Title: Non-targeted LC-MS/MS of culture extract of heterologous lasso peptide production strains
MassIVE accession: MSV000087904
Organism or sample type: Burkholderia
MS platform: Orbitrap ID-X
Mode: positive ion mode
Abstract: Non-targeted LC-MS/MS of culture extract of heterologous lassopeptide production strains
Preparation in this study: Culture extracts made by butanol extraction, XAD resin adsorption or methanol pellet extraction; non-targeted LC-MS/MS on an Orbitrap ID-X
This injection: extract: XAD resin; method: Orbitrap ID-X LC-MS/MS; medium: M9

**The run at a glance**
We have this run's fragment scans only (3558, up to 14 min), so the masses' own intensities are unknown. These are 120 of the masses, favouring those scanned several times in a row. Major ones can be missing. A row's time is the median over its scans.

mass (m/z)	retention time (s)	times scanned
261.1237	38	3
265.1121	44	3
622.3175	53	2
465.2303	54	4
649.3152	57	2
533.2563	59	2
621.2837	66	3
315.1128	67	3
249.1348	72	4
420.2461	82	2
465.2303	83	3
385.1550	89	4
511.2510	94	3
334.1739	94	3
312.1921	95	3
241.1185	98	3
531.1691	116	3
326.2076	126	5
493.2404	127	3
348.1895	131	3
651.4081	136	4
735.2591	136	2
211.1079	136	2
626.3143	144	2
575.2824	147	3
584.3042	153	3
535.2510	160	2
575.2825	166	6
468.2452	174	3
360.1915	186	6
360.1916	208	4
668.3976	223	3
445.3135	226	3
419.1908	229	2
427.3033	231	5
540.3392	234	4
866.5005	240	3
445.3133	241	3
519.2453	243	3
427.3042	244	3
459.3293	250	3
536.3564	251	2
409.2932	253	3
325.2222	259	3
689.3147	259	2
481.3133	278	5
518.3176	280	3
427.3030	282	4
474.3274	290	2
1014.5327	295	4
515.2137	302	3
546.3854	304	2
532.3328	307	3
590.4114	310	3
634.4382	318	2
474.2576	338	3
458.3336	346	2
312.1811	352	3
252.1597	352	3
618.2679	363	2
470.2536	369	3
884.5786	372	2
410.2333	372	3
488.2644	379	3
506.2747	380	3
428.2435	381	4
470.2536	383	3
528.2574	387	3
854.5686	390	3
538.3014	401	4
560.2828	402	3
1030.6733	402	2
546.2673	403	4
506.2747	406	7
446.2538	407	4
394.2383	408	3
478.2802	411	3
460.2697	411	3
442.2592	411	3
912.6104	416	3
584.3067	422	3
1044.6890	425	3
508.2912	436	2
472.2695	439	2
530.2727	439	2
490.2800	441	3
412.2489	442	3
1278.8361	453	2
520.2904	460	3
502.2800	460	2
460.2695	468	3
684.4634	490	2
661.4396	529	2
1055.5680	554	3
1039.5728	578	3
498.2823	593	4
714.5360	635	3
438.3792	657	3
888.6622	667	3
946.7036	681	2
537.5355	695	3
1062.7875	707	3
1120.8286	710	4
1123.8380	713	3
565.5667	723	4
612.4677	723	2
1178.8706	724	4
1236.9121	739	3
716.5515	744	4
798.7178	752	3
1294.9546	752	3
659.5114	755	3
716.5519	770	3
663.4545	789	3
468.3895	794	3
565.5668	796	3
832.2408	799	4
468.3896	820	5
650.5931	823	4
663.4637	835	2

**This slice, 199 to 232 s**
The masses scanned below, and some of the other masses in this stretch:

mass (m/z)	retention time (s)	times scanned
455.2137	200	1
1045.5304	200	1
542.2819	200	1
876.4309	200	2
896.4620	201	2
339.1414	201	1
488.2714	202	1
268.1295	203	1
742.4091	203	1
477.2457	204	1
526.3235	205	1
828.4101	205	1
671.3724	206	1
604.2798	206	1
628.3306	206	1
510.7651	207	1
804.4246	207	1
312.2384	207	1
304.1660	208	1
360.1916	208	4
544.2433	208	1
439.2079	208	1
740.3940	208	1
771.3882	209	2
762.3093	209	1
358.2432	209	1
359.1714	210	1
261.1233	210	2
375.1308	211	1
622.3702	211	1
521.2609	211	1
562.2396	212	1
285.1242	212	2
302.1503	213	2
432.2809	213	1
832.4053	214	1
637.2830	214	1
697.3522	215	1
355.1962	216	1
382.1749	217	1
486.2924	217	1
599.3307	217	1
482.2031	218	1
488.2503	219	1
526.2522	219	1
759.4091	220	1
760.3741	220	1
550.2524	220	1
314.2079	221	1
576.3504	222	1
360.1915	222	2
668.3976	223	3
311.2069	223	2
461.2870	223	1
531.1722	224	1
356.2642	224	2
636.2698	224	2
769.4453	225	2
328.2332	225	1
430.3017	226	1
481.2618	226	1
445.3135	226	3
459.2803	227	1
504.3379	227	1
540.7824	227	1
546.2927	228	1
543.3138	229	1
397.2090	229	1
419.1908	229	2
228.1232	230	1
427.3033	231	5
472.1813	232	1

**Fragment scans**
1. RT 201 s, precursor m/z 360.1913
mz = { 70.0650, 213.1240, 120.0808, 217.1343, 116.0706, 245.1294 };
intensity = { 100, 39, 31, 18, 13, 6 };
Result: [M+H]+ of C19H25N3O4; probably Phe-Pro-Pro, NC(Cc1ccccc1)C(=O)N1CCCC1C(=O)N1CCCC1C(=O)O or a near isomer. Class: Polypeptides.
Peak formulas, by exact mass: 70.0650 C4H8N+; 116.0706 C5H10NO2+; 120.0808 C8H10N+; 213.1240 C10H17N2O3+; 217.1343 C13H17N2O+

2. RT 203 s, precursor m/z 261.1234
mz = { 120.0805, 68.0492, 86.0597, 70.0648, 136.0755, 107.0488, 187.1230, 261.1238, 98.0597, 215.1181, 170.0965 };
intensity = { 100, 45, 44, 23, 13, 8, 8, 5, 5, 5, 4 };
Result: C14H17N2O3+; most likely C14H16N2O3 as [M+H]+. No structure assigned. Class: Carboxylic acids and derivatives.
Peak formulas, by exact mass: 68.0492 C4H6N+; 70.0648 C4H8N+; 86.0597 C4H8NO+; 98.0597 C5H8NO+; 107.0488 C7H7O+; 120.0805 C8H10N+; 136.0755 C8H10NO+; 170.0965 C12H12N+; 187.1230 C12H15N2+; 215.1181 C13H15N2O+; 261.1238 C14H17N2O3+ precursor

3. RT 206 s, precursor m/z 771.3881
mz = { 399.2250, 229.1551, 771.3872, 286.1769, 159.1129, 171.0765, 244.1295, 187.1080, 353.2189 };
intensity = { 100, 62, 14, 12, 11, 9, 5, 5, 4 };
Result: Tentative composition C33H55N8O13+.
Peak formulas, by exact mass: 159.1129 C7H15N2O2+; 171.0765 C7H11N2O3+; 187.1080 C8H15N2O3+; 229.1551 C11H21N2O3+; 286.1769 C14H20N7+; 399.2250 C19H27N8O2+; 771.3872 C33H55N8O13+ precursor

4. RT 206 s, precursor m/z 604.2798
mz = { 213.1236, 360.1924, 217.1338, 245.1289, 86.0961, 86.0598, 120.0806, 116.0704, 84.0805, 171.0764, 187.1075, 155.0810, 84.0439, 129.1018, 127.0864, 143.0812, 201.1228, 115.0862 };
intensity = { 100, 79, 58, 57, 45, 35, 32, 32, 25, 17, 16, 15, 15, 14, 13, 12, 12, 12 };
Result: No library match. Formula: undetermined. Small ions: 171.0764 C7H11N2O3+, 155.0810 C7H11N2O2+, 143.0812 C6H11N2O2+, 129.1018 C6H13N2O+, 127.0864 C6H11N2O+, 120.0806 C8H10N+, 116.0704 C5H10NO2+, 115.0862 C5H11N2O+, 86.0961 C5H12N+, 86.0598 C4H8NO+, 84.0805 C5H10N+, 84.0439 C4H6NO+. Often a marker: 120.0806 (phenylalanine immonium), 86.0961 (leucine or isoleucine immonium), 84.0805 (lysine or pipecolate immonium); isomers are possible.

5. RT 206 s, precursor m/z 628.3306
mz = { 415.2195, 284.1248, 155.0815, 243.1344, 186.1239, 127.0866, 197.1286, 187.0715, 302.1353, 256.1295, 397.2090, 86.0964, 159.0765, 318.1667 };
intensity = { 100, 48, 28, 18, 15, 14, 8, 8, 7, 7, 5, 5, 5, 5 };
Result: C27H46N7O10+; most likely C27H45N7O10 as [M+H]+. No structure assigned.
Ranked candidates for C27H45N7O10 [M+H]+: CCC(C)C(NC(=O)C(CCC(=O)O)NC(=O)CNC(=O)C1CCCN1C(=O)C(NC(=O)C(N)CC(N)=O)C(C)C)C(=O)O (in silico): 8%; CC(C)CC(NC(=O)C(CCC(=O)O)NC(=O)CNC(=O)C1CCCN1C(=O)C(NC(=O)C(N)CC(N)=O)C(C)C)C(=O)O (in silico): 3%; something else: 89%
Peak formulas, by exact mass: 86.0964 C5H12N+; 127.0866 C6H11N2O+; 155.0815 C7H11N2O2+; 159.0765 C6H11N2O3+; 186.1239 C8H16N3O2+; 187.0715 C7H11N2O4+; 197.1286 C10H17N2O2+

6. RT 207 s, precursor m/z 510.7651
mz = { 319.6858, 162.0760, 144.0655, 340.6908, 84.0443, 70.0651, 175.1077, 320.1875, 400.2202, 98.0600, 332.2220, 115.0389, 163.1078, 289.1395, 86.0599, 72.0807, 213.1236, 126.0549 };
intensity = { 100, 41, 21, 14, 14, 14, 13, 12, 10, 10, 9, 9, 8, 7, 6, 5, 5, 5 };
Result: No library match. Formula: undetermined. Small ions: 163.1078 C6H15N2O3+, 162.0760 C6H12NO4+, 144.0655 C6H10NO3+, 115.0389 C5H7O3+, 98.0600 C5H8NO+, 86.0599 C4H8NO+, 84.0443 C4H6NO+, 72.0807 C4H10N+, 70.0651 C4H8N+.

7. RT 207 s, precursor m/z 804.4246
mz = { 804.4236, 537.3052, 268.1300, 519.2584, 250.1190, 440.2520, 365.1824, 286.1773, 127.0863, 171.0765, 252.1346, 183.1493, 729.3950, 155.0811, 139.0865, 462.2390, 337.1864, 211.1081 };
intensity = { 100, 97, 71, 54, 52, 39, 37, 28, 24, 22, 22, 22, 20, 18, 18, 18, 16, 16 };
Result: C35H59N9NaO11+; most likely C35H59N9O11 as [M+Na]+. No structure assigned. This ion alone may not settle the call.
Peak formulas, by exact mass: 127.0863 C6H11N2O+; 139.0865 C7H11N2O+; 155.0811 C7H11N2O2+; 171.0765 C7H11N2O3+; 183.1493 C10H19N2O+; 211.1081 C10H15N2O3+; 250.1190 C12H16N3O3+; 252.1346 C12H18N3O3+; 804.4236 C35H59N9NaO11+ precursor

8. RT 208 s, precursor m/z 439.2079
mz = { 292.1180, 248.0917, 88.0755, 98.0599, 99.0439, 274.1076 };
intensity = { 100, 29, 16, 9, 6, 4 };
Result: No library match. Candidate ion formulas, none certain: C21H31N2O8+, score 0.68. Under C21H31N2O8+: fragments: 292.1180 C15H18NO5+, 274.1076 C15H16NO4+, 248.0917 C13H14NO4+, 99.0439 C5H7O2+, 98.0599 C5H8NO+, 88.0755 C4H10NO+.

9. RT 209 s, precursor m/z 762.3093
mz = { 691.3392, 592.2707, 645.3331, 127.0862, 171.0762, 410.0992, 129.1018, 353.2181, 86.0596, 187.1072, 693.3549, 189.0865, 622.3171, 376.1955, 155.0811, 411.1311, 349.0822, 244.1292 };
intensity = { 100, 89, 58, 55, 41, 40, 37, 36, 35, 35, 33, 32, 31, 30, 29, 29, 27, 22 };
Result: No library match. Formula: undetermined. Small ions: 171.0762 C7H11N2O3+, 155.0811 C7H11N2O2+, 129.1018 C6H13N2O+, 127.0862 C6H11N2O+, 86.0596 C4H8NO+.

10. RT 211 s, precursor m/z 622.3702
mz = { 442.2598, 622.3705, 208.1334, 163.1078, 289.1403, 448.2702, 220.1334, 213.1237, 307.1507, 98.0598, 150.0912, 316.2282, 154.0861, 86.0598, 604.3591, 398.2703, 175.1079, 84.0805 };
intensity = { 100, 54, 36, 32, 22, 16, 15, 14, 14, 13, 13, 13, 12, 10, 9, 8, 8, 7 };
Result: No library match. Formula: undetermined. Small ions: 163.1078 C6H15N2O3+, 154.0861 C8H12NO2+, 150.0912 C9H12NO+, 98.0598 C5H8NO+, 86.0598 C4H8NO+, 84.0805 C5H10N+.

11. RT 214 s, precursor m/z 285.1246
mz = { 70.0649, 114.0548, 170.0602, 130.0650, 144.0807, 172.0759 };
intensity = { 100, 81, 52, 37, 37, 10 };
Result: The ion is C16H17N2O3+. Class: Carboxylic acids and derivatives.
Ranked candidates for C16H18N2O4 [M+H-H2O]+: O=C(O)C1CCCN1C(=O)C(O)Cc1c[nH]c2ccccc12 (in silico): 13%; something else: 87%
Peak formulas, by exact mass: 70.0649 C4H8N+; 114.0548 C5H8NO2+; 130.0650 C9H8N+; 144.0807 C10H10N+; 170.0602 C11H8NO+; 172.0759 C11H10NO+

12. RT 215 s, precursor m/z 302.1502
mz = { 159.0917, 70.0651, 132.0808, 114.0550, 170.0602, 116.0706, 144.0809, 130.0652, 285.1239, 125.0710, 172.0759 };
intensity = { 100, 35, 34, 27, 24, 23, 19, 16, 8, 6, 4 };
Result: Formula C16H19N3O3, ion [M+H]+. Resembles trp-pro (NC(Cc1c[nH]c2ccccc12)C(=O)N1CCCC1C(=O)O) but not peak for peak; possibly an isomer.
Peak formulas, by exact mass: 132.0808 C9H10N+; 144.0809 C10H10N+; 159.0917 C10H11N2+; 170.0602 C11H8NO+; 285.1239 C16H17N2O3+

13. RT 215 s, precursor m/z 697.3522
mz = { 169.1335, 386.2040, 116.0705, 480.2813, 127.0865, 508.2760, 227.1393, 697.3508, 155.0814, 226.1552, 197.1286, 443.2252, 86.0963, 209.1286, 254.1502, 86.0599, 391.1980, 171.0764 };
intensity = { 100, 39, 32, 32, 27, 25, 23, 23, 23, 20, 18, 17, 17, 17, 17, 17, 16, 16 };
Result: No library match. Formula: undetermined. Small ions: 171.0764 C7H11N2O3+, 169.1335 C9H17N2O+, 155.0814 C7H11N2O2+, 127.0865 C6H11N2O+, 116.0705 C5H10NO2+, 86.0963 C5H12N+, 86.0599 C4H8NO+. Often a marker: 86.0963 (leucine or isoleucine immonium); isomers are possible.

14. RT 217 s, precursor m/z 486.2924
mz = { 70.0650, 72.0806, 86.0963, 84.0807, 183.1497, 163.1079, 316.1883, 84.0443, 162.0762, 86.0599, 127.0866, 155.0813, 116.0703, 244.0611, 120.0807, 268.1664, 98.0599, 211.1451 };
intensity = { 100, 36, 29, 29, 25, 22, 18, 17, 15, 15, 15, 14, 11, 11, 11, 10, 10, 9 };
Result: Tentative composition C22H40N5O7+.
Peak formulas, by exact mass: 70.0650 C4H8N+; 72.0806 C4H10N+; 84.0443 C4H6NO+; 84.0807 C5H10N+; 86.0599 C4H8NO+; 86.0963 C5H12N+; 98.0599 C5H8NO+; 116.0703 C5H10NO2+; 120.0807 C8H10N+; 127.0866 C6H11N2O+; 155.0813 C7H11N2O2+; 162.0762 C6H12NO4+; 163.1079 C6H15N2O3+; 183.1497 C10H19N2O+

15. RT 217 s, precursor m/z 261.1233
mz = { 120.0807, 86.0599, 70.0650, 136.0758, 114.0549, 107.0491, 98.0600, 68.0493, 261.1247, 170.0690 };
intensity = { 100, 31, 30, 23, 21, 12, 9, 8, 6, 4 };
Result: C14H17N2O3+; most likely C14H16N2O3 as [M+H]+. No structure assigned. Class: Carboxylic acids and derivatives.
Peak formulas, by exact mass: 68.0493 C4H6N+; 70.0650 C4H8N+; 86.0599 C4H8NO+; 98.0600 C5H8NO+; 107.0491 C7H7O+; 114.0549 C5H8NO2+; 120.0807 C8H10N+; 136.0758 C8H10NO+; 261.1247 C14H17N2O3+ precursor

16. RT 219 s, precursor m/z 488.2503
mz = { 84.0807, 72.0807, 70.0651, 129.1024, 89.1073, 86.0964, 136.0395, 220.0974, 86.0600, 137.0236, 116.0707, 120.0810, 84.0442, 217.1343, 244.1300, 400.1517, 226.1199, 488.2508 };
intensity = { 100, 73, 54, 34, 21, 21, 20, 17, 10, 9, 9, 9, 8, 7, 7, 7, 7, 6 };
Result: C24H34N5O6+; most likely C24H33N5O6 as [M+H]+. No structure assigned. A better scan would help confirm this.
Ranked candidates for C24H33N5O6 [M+H]+: NCCCCNC(=O)C(CCCCNC(=O)c1cccc(O)c1N)NC(=O)c1cccc(O)c1O (in silico): 12%; something else: 88%
Peak formulas, by exact mass: 70.0651 C4H8N+; 72.0807 C4H10N+; 84.0442 C4H6NO+; 84.0807 C5H10N+; 86.0600 C4H8NO+; 86.0964 C5H12N+; 89.1073 C4H13N2+; 116.0707 C5H10NO2+; 120.0810 C8H10N+; 129.1024 C6H13N2O+; 136.0395 C7H6NO2+; 137.0236 C7H5O3+; 217.1343 C13H17N2O+; 220.0974 C12H14NO3+; 488.2508 C24H34N5O6+ precursor

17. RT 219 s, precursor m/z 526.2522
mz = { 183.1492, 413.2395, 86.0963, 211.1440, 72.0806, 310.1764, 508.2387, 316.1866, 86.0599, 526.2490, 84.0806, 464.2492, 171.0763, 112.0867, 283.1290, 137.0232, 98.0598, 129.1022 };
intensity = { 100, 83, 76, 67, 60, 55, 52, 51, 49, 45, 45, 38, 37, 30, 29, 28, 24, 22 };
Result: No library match. Candidate ion formulas, none certain: C23H36N5O9+, score 0.11; C26H37N3NaO7+, score 0.11. Small ions: 171.0763 C7H11N2O3+, 129.1022 C6H13N2O+, 112.0867 C5H10N3+, 98.0598 C5H8NO+, 86.0963 C5H12N+, 86.0599 C4H8NO+, 84.0806 C5H10N+, 72.0806 C4H10N+. Often a marker: 86.0963 (leucine or isoleucine immonium), 84.0806 (lysine or pipecolate immonium); isomers are possible.

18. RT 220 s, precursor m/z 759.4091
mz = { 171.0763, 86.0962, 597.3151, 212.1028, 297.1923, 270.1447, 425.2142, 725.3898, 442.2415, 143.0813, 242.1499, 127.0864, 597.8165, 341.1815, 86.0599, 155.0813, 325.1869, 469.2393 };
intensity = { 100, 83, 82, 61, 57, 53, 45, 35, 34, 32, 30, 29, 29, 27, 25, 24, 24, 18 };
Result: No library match. Formula: undetermined. Small ions: 171.0763 C7H11N2O3+, 155.0813 C7H11N2O2+, 143.0813 C6H11N2O2+, 127.0864 C6H11N2O+, 86.0962 C5H12N+, 86.0599 C4H8NO+. Often a marker: 86.0962 (leucine or isoleucine immonium); isomers are possible.

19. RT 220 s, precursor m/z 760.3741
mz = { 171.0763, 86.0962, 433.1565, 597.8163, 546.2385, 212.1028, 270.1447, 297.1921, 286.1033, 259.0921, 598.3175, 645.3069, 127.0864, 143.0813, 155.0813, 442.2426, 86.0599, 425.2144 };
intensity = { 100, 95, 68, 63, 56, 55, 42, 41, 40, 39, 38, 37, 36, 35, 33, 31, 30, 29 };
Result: C32H54N7O14+; most likely C32H53N7O14 as [M+H]+. No structure assigned. Class: Carboxylic acids and derivatives. A better scan would help confirm this.
Ranked candidates for C32H53N7O14 [M+H]+: CCC(C)C(NC(=O)C(CCC(=O)O)NC(=O)C(CCC(=O)O)NC(=O)C(CO)NC(=O)C(N)CO)C(=O)NC(C(=O)N1CCCC1C(=O)O)C(C)C (in silico): 15%; something else: 85%
Peak formulas, by exact mass: 86.0599 C4H8NO+; 86.0962 C5H12N+; 127.0864 C6H11N2O+; 143.0813 C6H11N2O2+; 155.0813 C7H11N2O2+; 171.0763 C7H11N2O3+; 212.1028 C9H14N3O3+; 259.0921 C10H15N2O6+; 270.1447 C12H20N3O4+; 286.1033 C11H16N3O6+; 297.1921 C14H25N4O3+; 425.2144 C18H29N6O6+; 433.1565 C16H25N4O10+; 442.2426 C22H36NO8+; 546.2385 C22H36N5O11+; 645.3069 C27H45N6O12+

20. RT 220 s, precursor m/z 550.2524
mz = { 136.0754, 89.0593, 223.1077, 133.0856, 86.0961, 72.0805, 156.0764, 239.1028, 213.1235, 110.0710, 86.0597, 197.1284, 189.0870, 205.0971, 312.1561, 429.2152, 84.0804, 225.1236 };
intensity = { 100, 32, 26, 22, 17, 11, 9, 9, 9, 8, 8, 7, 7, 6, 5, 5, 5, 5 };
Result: C25H36N5O9+; most likely C25H35N5O9 as [M+H]+. No structure assigned. Class: Polypeptides.
Peak formulas, by exact mass: 72.0805 C4H10N+; 84.0804 C5H10N+; 86.0597 C4H8NO+; 86.0961 C5H12N+; 89.0593 C4H9O2+; 110.0710 C5H8N3+; 136.0754 C8H10NO+; 156.0764 C6H10N3O2+; 189.0870 C7H13N2O4+; 197.1284 C10H17N2O2+; 205.0971 C11H13N2O2+; 213.1235 C10H17N2O3+; 223.1077 C11H15N2O3+; 225.1236 C11H17N2O3+; 239.1028 C11H15N2O4+; 312.1561 C14H22N3O5+

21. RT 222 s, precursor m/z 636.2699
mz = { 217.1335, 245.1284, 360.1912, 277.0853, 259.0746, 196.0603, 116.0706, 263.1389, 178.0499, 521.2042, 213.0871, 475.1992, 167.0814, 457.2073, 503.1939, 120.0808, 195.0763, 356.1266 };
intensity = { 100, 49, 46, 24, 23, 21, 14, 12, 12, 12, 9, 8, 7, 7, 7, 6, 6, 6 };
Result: C29H42N5O9S+; most likely C29H41N5O9S as [M+H]+. No structure assigned. Class: Polypeptides.
Ranked candidates for C29H41N5O9S [M+H]+: CS(=O)CCC(NC(=O)C(N)CCC(=O)O)C(=O)N1CCCC1C(=O)NC(Cc1ccccc1)C(=O)N1CCCC1C(=O)O (in silico): 22%; something else: 78%
Peak formulas, by exact mass: 116.0706 C5H10NO2+; 120.0808 C8H10N+; 167.0814 C8H11N2O2+; 178.0499 C9H8NO3+; 195.0763 C9H11N2O3+; 196.0603 C9H10NO4+; 213.0871 C9H13N2O4+; 217.1335 C13H17N2O+; 245.1284 C14H17N2O2+; 263.1389 C14H19N2O3+; 356.1266 C15H22N3O5S+; 457.2073 C23H29N4O6+; 503.1939 C24H31N4O6S+; 521.2042 C27H29N4O7+

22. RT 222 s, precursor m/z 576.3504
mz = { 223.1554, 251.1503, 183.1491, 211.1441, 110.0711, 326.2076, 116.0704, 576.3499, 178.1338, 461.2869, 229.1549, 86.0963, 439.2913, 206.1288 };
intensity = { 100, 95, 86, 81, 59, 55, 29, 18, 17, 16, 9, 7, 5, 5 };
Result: C28H46N7O6+; most likely C28H45N7O6 as [M+H]+. No structure assigned. Class: Polypeptides.
Peak formulas, by exact mass: 86.0963 C5H12N+; 110.0711 C5H8N3+; 116.0704 C5H10NO2+; 178.1338 C10H16N3+; 183.1491 C10H19N2O+; 206.1288 C11H16N3O+; 211.1441 C11H19N2O2+; 223.1554 C11H19N4O+; 229.1549 C11H21N2O3+; 251.1503 C12H19N4O2+; 439.2913 C22H39N4O5+; 461.2869 C23H37N6O4+; 576.3499 C28H46N7O6+ precursor

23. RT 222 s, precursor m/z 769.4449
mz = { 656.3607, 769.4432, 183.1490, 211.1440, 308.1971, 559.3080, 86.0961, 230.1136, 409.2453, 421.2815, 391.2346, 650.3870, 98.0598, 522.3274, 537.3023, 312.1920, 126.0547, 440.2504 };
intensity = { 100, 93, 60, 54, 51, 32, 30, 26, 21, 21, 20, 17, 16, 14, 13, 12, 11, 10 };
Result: [M+H]+ of C35H60N8O11; a weak lead is CCC(C)C(N)C(=O)N1CCCC1C(=O)N1CCCC1C(=O)NC(CC(C)C)C(=O)NC(C(=O)NC(CCC(N)=O)C(=O)NC(C(=O)O)C(C)O)C(C)O or something close to it. Class: Polypeptides.
Ranked candidates for C35H60N8O11 [M+H]+: CCC(C)C(N)C(=O)N1CCCC1C(=O)N1CCCC1C(=O)NC(CC(C)C)C(=O)NC(C(=O)NC(CCC(N)=O)C(=O)NC(C(=O)O)C(C)O)C(C)O: 11%; something else: 89%
Peak formulas, by exact mass: 86.0961 C5H12N+; 98.0598 C5H8NO+; 126.0547 C6H8NO2+; 183.1490 C10H19N2O+; 211.1440 C11H19N2O2+; 230.1136 C9H16N3O4+; 308.1971 C16H26N3O3+; 440.2504 C20H34N5O6+; 559.3080 C24H43N6O9+; 650.3870 C31H52N7O8+; 656.3607 C29H50N7O10+; 769.4432 C35H61N8O11+ precursor

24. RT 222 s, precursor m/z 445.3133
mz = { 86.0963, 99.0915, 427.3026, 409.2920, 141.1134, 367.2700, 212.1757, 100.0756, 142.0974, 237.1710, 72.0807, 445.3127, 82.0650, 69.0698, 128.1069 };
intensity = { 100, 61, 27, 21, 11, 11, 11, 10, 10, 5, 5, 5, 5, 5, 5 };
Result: C20H41N6O5+; most likely C20H40N6O5 as [M+H]+. No structure assigned. Class: Carboxylic acids and derivatives.
Peak formulas, by exact mass: 69.0698 C5H9+; 72.0807 C4H10N+; 82.0650 C5H8N+; 86.0963 C5H12N+; 99.0915 C5H11N2+; 100.0756 C5H10NO+; 128.1069 C7H14NO+; 141.1134 C6H13N4+; 142.0974 C6H12N3O+; 212.1757 C11H22N3O+; 237.1710 C12H21N4O+; 367.2700 C19H35N4O3+; 409.2920 C20H37N6O3+; 427.3026 C20H39N6O4+; 445.3127 C20H41N6O5+ precursor

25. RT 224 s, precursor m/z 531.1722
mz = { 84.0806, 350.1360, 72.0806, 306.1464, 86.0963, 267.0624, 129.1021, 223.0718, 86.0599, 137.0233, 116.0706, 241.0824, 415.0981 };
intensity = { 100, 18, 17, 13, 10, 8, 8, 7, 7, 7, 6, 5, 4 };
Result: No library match. Formula: undetermined. Small ions: 129.1021 C6H13N2O+, 116.0706 C5H10NO2+, 86.0963 C5H12N+, 86.0599 C4H8NO+, 84.0806 C5H10N+, 72.0806 C4H10N+. Often a marker: 84.0806 (lysine or pipecolate immonium); isomers are possible.

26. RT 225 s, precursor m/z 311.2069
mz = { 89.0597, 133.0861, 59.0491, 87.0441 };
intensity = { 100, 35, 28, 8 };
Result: C14H31O7+; most likely C14H30O7 as [M+H]+. No structure assigned. Class: Organooxygen compounds.
Ranked candidates for C14H30O7 [M+H]+: CC(O)COC(C)COCCOCCOCCOCCO (in silico): 8%; CC(CO)OCC(C)OCCOCCOCCOCCO (in silico): 7%; CC(O)COCCOCCOCCOCCOCC(C)O (in silico): 3%; something else: 82%
Peak formulas, by exact mass: 59.0491 C3H7O+; 87.0441 C4H7O2+; 89.0597 C4H9O2+

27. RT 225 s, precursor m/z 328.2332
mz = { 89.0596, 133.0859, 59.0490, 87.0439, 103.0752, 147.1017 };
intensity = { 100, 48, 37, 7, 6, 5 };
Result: Elutes with scan 26, and together they fit one molecule, C14H30O7, as [M+H]+ there and [M+NH4]+ here. [M+NH4]+ of C14H30O7; best candidate, uncertain: COCCOCCOCCOCCOCCOCCOC. Class: Organooxygen compounds.
Ranked candidates for C14H30O7 [M+NH4]+: COCCOCCOCCOCCOCCOCCOC: 60%; something else: 40%
Peak formulas, by exact mass: 59.0490 C3H7O+; 87.0439 C4H7O2+; 89.0596 C4H9O2+; 103.0752 C5H11O2+; 147.1017 C7H15O3+

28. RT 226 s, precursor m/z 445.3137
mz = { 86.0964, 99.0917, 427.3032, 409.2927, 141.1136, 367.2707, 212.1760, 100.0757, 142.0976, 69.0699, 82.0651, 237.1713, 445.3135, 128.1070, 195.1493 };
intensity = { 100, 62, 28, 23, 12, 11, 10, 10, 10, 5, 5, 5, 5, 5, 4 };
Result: C20H41N6O5+; most likely C20H40N6O5 as [M+H]+. No structure assigned. Class: Carboxylic acids and derivatives.
Peak formulas, by exact mass: 69.0699 C5H9+; 82.0651 C5H8N+; 86.0964 C5H12N+; 99.0917 C5H11N2+; 100.0757 C5H10NO+; 128.1070 C7H14NO+; 141.1136 C6H13N4+; 142.0976 C6H12N3O+; 195.1493 C11H19N2O+; 212.1760 C11H22N3O+; 237.1713 C12H21N4O+; 367.2707 C19H35N4O3+; 409.2927 C20H37N6O3+; 427.3032 C20H39N6O4+; 445.3135 C20H41N6O5+ precursor

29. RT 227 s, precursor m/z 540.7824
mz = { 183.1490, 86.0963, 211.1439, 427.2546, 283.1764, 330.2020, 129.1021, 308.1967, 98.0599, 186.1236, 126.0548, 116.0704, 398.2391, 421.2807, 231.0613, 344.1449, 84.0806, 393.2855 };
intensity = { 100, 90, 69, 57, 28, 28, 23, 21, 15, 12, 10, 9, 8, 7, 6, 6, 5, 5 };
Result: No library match. Formula: undetermined. Small ions: 129.1021 C6H13N2O+, 126.0548 C6H8NO2+, 116.0704 C5H10NO2+, 98.0599 C5H8NO+, 86.0963 C5H12N+, 84.0806 C5H10N+. Often a marker: 86.0963 (leucine or isoleucine immonium); isomers are possible.

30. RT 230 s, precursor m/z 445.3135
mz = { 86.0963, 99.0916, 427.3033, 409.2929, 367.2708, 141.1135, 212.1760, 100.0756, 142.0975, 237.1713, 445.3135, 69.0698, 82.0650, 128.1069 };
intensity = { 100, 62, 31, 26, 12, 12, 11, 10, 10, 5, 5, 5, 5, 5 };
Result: C20H41N6O5+; most likely C20H40N6O5 as [M+H]+. No structure assigned. Class: Carboxylic acids and derivatives.
Peak formulas, by exact mass: 69.0698 C5H9+; 82.0650 C5H8N+; 86.0963 C5H12N+; 99.0916 C5H11N2+; 100.0756 C5H10NO+; 128.1069 C7H14NO+; 141.1135 C6H13N4+; 142.0975 C6H12N3O+; 212.1760 C11H22N3O+; 237.1713 C12H21N4O+; 367.2708 C19H35N4O3+; 409.2929 C20H37N6O3+; 427.3033 C20H39N6O4+; 445.3135 C20H41N6O5+ precursor

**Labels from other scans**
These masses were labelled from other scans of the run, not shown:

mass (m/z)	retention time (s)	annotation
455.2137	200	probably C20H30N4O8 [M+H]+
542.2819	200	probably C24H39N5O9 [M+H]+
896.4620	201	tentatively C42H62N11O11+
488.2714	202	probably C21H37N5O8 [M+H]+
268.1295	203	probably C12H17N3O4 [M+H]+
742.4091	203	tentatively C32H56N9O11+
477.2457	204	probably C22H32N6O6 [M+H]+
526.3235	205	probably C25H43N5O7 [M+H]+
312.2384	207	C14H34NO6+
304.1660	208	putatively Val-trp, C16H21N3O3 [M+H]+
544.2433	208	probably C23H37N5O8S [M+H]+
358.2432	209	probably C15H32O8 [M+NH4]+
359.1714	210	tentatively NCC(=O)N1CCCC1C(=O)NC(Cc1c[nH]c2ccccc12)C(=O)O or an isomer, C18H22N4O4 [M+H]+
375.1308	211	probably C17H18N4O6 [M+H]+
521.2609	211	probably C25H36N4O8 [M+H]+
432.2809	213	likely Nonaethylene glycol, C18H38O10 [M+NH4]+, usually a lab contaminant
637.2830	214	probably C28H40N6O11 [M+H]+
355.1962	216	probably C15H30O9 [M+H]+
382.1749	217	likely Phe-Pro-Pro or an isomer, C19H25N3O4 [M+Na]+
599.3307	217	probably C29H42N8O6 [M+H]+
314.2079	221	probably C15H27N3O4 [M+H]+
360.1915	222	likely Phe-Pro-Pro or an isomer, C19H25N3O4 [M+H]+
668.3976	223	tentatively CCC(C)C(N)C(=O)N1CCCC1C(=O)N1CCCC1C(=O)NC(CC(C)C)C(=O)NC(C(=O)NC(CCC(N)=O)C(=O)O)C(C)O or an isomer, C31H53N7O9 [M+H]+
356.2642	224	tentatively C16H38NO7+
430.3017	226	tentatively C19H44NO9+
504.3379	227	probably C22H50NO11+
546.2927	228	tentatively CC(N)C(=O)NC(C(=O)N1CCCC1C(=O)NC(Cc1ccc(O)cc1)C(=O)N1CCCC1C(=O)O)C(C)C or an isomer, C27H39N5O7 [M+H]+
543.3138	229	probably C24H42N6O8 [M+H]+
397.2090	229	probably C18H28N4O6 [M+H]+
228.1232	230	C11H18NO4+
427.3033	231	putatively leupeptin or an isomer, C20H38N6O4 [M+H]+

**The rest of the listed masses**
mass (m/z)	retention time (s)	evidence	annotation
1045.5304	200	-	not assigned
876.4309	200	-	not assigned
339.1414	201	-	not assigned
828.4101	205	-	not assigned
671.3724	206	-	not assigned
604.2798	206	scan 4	not assigned
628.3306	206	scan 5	probably C27H45N7O10 [M+H]+
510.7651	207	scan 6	not assigned
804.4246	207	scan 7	probably C35H59N9O11 [M+Na]+
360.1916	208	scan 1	likely Phe-Pro-Pro or an isomer, C19H25N3O4 [M+H]+
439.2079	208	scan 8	not assigned
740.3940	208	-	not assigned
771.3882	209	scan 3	tentatively C33H55N8O13+
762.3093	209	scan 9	not assigned
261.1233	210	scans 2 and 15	probably C14H16N2O3 [M+H]+
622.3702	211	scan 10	not assigned
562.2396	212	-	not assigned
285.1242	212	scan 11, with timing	probably [M+H-NH3]+ of the molecule that gives 302.1503 (tentatively trp-pro or an isomer)
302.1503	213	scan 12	tentatively trp-pro or an isomer, C16H19N3O3 [M+H]+
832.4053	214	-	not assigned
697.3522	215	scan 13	not assigned
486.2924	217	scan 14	tentatively C22H40N5O7+
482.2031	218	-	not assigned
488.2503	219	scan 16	probably C24H33N5O6 [M+H]+
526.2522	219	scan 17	not assigned
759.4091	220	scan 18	not assigned
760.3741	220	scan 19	probably C32H53N7O14 [M+H]+
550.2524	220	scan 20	probably C25H35N5O9 [M+H]+
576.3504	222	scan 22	probably C28H45N7O6 [M+H]+
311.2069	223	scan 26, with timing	probably [M+H]+ of the molecule that gives 328.2332 (tentatively COCCOCCOCCOCCOCCOCCOC), usually a lab contaminant
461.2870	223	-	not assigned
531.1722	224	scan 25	not assigned
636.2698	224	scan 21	probably C29H41N5O9S [M+H]+
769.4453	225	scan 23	tentatively CCC(C)C(N)C(=O)N1CCCC1C(=O)N1CCCC1C(=O)NC(CC(C)C)C(=O)NC(C(=O)NC(CCC(N)=O)C(=O)NC(C(=O)O)C(C)O)C(C)O or an isomer, C35H60N8O11 [M+H]+
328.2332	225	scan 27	tentatively COCCOCCOCCOCCOCCOCCOC, C14H30O7 [M+NH4]+, usually a lab contaminant
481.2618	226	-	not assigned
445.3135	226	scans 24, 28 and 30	probably C20H40N6O5 [M+H]+
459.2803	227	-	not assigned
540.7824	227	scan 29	not assigned
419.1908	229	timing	probably [M+Na]+ of the molecule that gives 397.2090 (C18H28N4O6)
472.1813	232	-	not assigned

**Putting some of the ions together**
- At 213 s, 2 masses probably come from one molecule, tentatively trp-pro or an isomer (C16H19N3O3): 302.1503 [M+H]+ and 285.1242 [M+H-NH3]+.
- At 225 s, 2 masses probably come from one molecule, tentatively COCCOCCOCCOCCOCCOCCOC (C14H30O7), usually a lab contaminant: 328.2332 [M+NH4]+ and 311.2069 [M+H]+.
- At 229 s, 2 masses probably come from one molecule, C18H28N4O6: 397.2090 [M+H]+ and 419.1908 [M+Na]+.